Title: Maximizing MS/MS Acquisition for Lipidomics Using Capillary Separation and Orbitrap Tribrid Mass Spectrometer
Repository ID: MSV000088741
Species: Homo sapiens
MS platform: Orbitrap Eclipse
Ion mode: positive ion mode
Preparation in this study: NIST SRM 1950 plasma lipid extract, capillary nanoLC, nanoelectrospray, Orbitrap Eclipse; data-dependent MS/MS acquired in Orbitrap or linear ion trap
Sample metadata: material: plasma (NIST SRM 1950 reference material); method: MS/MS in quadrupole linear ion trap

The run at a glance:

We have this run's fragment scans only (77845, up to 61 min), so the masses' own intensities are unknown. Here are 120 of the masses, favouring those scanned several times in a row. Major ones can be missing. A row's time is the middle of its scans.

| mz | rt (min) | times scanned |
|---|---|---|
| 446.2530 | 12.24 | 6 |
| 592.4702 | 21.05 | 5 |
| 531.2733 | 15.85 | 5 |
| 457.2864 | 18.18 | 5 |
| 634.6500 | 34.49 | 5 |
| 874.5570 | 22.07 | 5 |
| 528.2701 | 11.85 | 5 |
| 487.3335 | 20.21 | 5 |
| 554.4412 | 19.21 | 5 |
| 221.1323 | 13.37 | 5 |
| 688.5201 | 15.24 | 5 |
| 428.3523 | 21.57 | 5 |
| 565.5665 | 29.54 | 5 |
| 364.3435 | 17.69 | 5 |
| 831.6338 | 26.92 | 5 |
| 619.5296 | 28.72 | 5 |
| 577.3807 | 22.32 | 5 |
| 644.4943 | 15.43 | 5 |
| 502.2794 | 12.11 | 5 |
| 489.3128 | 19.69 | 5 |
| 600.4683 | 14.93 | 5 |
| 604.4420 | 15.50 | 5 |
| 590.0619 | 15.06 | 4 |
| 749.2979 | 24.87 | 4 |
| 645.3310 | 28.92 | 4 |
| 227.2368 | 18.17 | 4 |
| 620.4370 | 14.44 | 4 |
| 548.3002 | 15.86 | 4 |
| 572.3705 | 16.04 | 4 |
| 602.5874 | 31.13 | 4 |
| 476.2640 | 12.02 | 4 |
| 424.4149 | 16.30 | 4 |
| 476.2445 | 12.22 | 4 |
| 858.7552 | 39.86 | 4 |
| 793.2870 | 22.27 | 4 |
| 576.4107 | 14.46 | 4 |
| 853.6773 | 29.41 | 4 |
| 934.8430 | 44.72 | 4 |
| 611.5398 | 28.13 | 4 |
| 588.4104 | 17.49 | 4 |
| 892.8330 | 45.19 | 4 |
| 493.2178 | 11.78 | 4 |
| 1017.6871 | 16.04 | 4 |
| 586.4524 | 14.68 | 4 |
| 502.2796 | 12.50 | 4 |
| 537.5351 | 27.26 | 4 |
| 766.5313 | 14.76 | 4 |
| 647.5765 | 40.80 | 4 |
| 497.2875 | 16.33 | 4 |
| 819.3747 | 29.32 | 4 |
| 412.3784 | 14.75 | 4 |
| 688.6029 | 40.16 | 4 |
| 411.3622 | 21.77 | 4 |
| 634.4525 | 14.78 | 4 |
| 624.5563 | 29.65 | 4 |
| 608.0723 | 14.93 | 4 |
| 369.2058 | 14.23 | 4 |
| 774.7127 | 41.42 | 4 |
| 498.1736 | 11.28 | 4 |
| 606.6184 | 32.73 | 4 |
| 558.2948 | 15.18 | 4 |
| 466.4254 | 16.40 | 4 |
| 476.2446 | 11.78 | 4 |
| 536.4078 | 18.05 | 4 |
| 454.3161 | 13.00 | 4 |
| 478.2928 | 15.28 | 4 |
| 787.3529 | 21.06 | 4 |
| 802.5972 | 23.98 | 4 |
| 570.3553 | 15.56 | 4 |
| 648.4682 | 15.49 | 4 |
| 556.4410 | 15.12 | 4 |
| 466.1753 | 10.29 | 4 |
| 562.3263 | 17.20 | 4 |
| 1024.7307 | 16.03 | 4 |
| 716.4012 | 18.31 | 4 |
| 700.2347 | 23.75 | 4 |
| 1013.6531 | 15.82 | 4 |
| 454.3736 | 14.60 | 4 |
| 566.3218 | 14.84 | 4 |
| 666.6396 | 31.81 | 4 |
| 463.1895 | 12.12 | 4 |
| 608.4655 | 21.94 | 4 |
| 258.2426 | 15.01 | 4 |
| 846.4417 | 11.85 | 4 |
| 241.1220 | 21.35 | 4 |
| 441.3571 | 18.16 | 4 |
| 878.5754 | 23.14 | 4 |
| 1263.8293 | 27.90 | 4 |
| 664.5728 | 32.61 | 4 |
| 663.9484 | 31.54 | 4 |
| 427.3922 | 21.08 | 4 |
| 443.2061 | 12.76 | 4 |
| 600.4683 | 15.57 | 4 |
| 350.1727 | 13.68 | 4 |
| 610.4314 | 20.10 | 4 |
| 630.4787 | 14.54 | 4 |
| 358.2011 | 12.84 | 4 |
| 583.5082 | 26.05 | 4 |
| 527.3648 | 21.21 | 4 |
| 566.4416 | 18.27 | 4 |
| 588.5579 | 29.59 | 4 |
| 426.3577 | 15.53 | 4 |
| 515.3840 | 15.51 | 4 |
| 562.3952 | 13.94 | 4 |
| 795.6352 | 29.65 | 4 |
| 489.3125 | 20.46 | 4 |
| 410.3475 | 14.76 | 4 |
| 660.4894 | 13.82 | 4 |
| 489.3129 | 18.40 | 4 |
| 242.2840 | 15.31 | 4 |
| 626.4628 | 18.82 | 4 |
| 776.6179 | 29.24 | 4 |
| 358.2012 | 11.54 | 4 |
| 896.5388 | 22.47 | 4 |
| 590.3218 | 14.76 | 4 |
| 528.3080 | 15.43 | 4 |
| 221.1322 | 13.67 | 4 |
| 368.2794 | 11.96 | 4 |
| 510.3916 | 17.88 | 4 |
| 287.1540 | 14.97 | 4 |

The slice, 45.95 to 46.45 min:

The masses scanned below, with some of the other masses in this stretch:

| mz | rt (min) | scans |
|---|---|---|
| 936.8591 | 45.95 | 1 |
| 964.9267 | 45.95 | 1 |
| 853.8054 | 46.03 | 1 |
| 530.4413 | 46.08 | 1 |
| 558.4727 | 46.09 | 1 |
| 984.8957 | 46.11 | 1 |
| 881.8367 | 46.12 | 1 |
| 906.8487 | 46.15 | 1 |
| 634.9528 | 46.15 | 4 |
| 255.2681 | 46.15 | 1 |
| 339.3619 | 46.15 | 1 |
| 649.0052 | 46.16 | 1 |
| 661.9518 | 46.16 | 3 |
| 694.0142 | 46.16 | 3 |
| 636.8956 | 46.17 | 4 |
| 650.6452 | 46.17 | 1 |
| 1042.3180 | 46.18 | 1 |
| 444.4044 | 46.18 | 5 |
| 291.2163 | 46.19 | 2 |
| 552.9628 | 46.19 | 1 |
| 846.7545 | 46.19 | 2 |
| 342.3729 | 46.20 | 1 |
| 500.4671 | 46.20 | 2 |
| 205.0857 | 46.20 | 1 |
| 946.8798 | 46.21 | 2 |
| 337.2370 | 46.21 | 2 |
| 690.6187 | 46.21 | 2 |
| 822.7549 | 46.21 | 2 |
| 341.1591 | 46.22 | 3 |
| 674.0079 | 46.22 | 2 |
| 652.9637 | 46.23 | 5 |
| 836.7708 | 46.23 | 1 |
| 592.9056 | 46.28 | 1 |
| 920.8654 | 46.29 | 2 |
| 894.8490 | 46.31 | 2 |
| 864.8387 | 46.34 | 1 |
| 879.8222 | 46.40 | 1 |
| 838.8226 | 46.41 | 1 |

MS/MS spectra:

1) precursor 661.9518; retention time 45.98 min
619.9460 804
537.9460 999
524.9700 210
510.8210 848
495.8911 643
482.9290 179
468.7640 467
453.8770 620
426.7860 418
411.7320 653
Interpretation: Reads as inorganic or metal-containing ion.

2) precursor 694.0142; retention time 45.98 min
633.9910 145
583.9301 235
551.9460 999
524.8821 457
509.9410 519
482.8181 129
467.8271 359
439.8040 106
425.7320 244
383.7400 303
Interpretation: Reads as inorganic or metal-containing ion.

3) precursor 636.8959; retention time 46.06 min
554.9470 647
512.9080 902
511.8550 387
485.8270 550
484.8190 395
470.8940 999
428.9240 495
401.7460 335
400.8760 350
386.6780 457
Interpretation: Reads as inorganic or metal-containing ion.

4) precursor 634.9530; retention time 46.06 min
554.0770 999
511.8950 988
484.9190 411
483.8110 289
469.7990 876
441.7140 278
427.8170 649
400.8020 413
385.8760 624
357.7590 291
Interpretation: Reads as inorganic or metal-containing ion.

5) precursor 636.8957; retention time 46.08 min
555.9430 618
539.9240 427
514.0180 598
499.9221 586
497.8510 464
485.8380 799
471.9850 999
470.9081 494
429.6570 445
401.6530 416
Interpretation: Reads as inorganic or metal-containing ion.

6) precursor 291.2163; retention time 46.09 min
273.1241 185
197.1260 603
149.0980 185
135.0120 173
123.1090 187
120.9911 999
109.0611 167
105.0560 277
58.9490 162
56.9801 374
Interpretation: Best ion formula, uncertain: C15H31O5+.

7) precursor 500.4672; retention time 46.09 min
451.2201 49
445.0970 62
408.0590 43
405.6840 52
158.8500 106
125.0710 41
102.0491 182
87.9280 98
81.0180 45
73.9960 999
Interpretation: Best ion formula, uncertain: C30H62NO4+. This scan alone may not settle the call. Much of the strong signal is not assigned to this ion.

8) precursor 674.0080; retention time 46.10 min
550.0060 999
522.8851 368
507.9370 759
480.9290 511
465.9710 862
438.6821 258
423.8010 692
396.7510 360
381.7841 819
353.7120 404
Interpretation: Reads as inorganic or metal-containing ion.

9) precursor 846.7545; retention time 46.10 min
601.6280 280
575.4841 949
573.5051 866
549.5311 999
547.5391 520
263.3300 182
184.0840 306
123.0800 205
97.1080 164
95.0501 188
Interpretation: Best ion formula, uncertain: C53H100NO6+.

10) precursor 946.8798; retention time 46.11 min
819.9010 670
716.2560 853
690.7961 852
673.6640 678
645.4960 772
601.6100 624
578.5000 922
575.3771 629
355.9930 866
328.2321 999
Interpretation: Best ion formula, uncertain: C60H116NO6+. Much of the strong signal is not assigned to this ion.

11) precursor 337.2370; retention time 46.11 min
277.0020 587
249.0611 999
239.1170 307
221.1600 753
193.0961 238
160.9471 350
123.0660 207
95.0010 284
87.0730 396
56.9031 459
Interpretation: Best ion formula, uncertain: C20H33O4+. This scan alone may not settle the call. Much of the strong signal is not assigned to this ion.

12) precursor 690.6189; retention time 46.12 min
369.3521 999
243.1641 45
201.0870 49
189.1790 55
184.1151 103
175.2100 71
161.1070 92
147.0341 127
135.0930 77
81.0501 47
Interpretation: Lipid: CE 20:4 (C47H76O2, [M+NH4]+). The chain is known only by its carbons and double bonds.

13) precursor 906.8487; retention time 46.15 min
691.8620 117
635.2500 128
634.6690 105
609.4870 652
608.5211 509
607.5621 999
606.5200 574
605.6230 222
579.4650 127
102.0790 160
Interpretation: The ion is C57H112NO6+.
Assigned peaks:
  608.5211: C37H70NO5+
  607.5621: C39H75O4+
  606.5200: C38H70O5+•
  605.6230: C41H81O2+

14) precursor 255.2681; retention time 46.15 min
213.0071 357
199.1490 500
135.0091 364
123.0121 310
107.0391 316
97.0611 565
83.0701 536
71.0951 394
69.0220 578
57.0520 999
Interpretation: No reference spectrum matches. No formula scored well.

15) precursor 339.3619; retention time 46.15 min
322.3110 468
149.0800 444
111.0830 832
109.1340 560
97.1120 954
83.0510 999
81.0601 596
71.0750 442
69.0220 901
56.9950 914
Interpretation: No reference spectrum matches. No formula scored well.

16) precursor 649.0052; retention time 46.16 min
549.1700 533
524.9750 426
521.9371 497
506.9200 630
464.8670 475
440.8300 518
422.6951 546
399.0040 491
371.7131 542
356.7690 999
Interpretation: Reads as inorganic or metal-containing ion.

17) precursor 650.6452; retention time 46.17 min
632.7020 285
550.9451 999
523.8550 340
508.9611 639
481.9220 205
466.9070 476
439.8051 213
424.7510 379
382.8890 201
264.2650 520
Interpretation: Best ion formula, uncertain: C42H84NO3+. Much of the strong signal is not assigned to this ion.

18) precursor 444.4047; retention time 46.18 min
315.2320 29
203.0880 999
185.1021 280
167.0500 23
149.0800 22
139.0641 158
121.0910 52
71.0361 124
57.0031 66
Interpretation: The ion is C26H54NO4+. This scan alone may not settle the call. Much of the strong signal is not assigned to this ion.

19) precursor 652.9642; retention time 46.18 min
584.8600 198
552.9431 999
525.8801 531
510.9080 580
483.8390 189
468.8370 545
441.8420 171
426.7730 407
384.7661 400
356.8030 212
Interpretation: Reads as inorganic or metal-containing ion.

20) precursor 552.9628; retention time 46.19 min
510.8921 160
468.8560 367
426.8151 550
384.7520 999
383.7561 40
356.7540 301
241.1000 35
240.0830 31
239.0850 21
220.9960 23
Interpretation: Reads as inorganic or metal-containing ion.

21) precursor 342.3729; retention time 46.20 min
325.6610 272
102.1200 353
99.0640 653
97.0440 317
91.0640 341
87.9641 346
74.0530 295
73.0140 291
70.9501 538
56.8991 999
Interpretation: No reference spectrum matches. No formula scored well.

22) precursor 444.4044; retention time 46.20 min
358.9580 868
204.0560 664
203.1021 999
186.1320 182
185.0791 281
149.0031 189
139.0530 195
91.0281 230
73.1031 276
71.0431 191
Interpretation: Best ion formula, uncertain: C26H54NO4+. Much of the strong signal is not assigned to this ion.

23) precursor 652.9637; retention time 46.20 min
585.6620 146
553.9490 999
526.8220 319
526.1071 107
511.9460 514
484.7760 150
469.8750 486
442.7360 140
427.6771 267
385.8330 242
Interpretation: Reads as inorganic or metal-containing ion.

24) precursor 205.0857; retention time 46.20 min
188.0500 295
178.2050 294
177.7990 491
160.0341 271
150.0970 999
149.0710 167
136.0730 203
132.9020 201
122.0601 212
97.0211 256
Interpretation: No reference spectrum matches. No formula scored well.

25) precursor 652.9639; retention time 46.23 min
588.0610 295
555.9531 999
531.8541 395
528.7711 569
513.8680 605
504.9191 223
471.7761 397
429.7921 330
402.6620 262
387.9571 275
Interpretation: Reads as inorganic or metal-containing ion.

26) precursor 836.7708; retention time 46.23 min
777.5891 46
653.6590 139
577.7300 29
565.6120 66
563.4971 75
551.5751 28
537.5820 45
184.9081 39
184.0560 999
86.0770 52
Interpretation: Best ion formula, uncertain: C52H102NO6+. Much of the strong signal is not assigned to this ion.

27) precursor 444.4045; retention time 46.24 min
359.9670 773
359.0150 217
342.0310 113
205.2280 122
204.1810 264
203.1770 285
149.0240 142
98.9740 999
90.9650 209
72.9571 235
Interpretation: The ion is C26H54NO4+. This scan alone may not settle the call. Much of the strong signal is not assigned to this ion.

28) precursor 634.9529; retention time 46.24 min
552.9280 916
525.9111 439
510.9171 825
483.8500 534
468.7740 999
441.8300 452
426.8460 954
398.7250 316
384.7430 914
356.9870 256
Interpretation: Reads as inorganic or metal-containing ion.

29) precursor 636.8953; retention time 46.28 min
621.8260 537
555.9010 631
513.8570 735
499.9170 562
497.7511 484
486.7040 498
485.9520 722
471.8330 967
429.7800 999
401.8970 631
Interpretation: Reads as inorganic or metal-containing ion.

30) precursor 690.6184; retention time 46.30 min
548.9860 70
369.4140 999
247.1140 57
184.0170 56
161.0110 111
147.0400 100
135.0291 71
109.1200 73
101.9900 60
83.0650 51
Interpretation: Best ion formula, uncertain: C47H80NO2+. This scan alone may not settle the call. Much of the strong signal is not assigned to this ion.

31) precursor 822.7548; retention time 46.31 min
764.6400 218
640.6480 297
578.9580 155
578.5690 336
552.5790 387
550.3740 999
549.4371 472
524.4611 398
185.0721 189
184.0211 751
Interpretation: Best ion formula, uncertain: C51H100NO6+. Much of the strong signal is not assigned to this ion.

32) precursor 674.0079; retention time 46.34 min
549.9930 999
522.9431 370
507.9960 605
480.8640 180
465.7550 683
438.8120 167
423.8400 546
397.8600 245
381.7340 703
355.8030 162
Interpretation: Reads as inorganic or metal-containing ion.

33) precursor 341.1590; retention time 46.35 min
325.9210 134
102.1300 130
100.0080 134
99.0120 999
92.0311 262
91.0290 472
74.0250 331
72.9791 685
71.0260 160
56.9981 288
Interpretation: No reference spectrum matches. No formula scored well.

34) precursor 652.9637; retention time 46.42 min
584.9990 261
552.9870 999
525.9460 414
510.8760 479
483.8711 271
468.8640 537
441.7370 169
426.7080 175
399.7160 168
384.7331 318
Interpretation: Reads as inorganic or metal-containing ion.

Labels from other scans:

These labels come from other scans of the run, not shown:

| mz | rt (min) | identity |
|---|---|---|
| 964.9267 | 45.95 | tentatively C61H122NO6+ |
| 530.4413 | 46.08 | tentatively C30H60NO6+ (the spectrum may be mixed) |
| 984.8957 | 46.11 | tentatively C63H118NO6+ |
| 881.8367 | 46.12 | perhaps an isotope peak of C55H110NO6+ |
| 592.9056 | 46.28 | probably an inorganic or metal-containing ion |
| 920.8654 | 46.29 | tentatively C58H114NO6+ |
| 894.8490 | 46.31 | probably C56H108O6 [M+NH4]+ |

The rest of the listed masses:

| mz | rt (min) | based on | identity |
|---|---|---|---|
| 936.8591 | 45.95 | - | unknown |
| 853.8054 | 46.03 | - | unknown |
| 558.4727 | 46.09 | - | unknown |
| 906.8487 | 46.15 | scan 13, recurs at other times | C57H112NO6+ (perhaps background, or a peak's tail) |
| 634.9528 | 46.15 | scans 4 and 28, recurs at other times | probably an inorganic or metal-containing ion (perhaps background, or a peak's tail) |
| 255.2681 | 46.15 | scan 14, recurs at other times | unknown (perhaps background, or a peak's tail) |
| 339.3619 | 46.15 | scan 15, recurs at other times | unknown (perhaps background, or a peak's tail) |
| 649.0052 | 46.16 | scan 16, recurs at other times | probably an inorganic or metal-containing ion (perhaps background, or a peak's tail) |
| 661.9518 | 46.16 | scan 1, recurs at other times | probably an inorganic or metal-containing ion (perhaps background, or a peak's tail) |
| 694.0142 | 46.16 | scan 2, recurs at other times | probably an inorganic or metal-containing ion (perhaps background, or a peak's tail) |
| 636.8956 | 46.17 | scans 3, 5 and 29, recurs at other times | probably an inorganic or metal-containing ion (perhaps background, or a peak's tail) |
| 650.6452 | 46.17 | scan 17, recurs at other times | tentatively C42H84NO3+ (the spectrum may be mixed) (perhaps background, or a peak's tail) |
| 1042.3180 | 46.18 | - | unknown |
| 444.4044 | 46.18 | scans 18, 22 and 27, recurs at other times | probably C26H54NO4+ (the spectrum may be mixed) (perhaps background, or a peak's tail) |
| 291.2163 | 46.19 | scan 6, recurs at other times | tentatively C15H31O5+ (perhaps background, or a peak's tail) |
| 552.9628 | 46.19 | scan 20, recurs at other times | probably an inorganic or metal-containing ion (perhaps background, or a peak's tail) |
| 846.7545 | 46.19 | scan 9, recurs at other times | tentatively C53H100NO6+ (perhaps background, or a peak's tail) |
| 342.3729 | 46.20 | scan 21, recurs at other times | unknown (perhaps background, or a peak's tail) |
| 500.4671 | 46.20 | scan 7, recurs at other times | tentatively C30H62NO4+ (the spectrum may be mixed) (perhaps background, or a peak's tail) |
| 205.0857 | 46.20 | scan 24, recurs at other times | unknown (perhaps background, or a peak's tail) |
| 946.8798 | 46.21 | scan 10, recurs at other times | tentatively C60H116NO6+ (the spectrum may be mixed) (perhaps background, or a peak's tail) |
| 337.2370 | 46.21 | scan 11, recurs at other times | tentatively C20H33O4+ (the spectrum may be mixed) (perhaps background, or a peak's tail) |
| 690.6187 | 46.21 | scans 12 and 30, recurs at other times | CE 20:4, C47H76O2 [M+NH4]+ (perhaps background, or a peak's tail) |
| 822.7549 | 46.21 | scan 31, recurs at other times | tentatively C51H100NO6+ (the spectrum may be mixed) (perhaps background, or a peak's tail) |
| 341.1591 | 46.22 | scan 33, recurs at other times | unknown (perhaps background, or a peak's tail) |
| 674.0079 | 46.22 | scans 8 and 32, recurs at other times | probably an inorganic or metal-containing ion (perhaps background, or a peak's tail) |
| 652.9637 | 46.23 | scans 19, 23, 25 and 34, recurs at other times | probably an inorganic or metal-containing ion (perhaps background, or a peak's tail) |
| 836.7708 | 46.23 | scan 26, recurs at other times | tentatively C52H102NO6+ (the spectrum may be mixed) (perhaps background, or a peak's tail) |
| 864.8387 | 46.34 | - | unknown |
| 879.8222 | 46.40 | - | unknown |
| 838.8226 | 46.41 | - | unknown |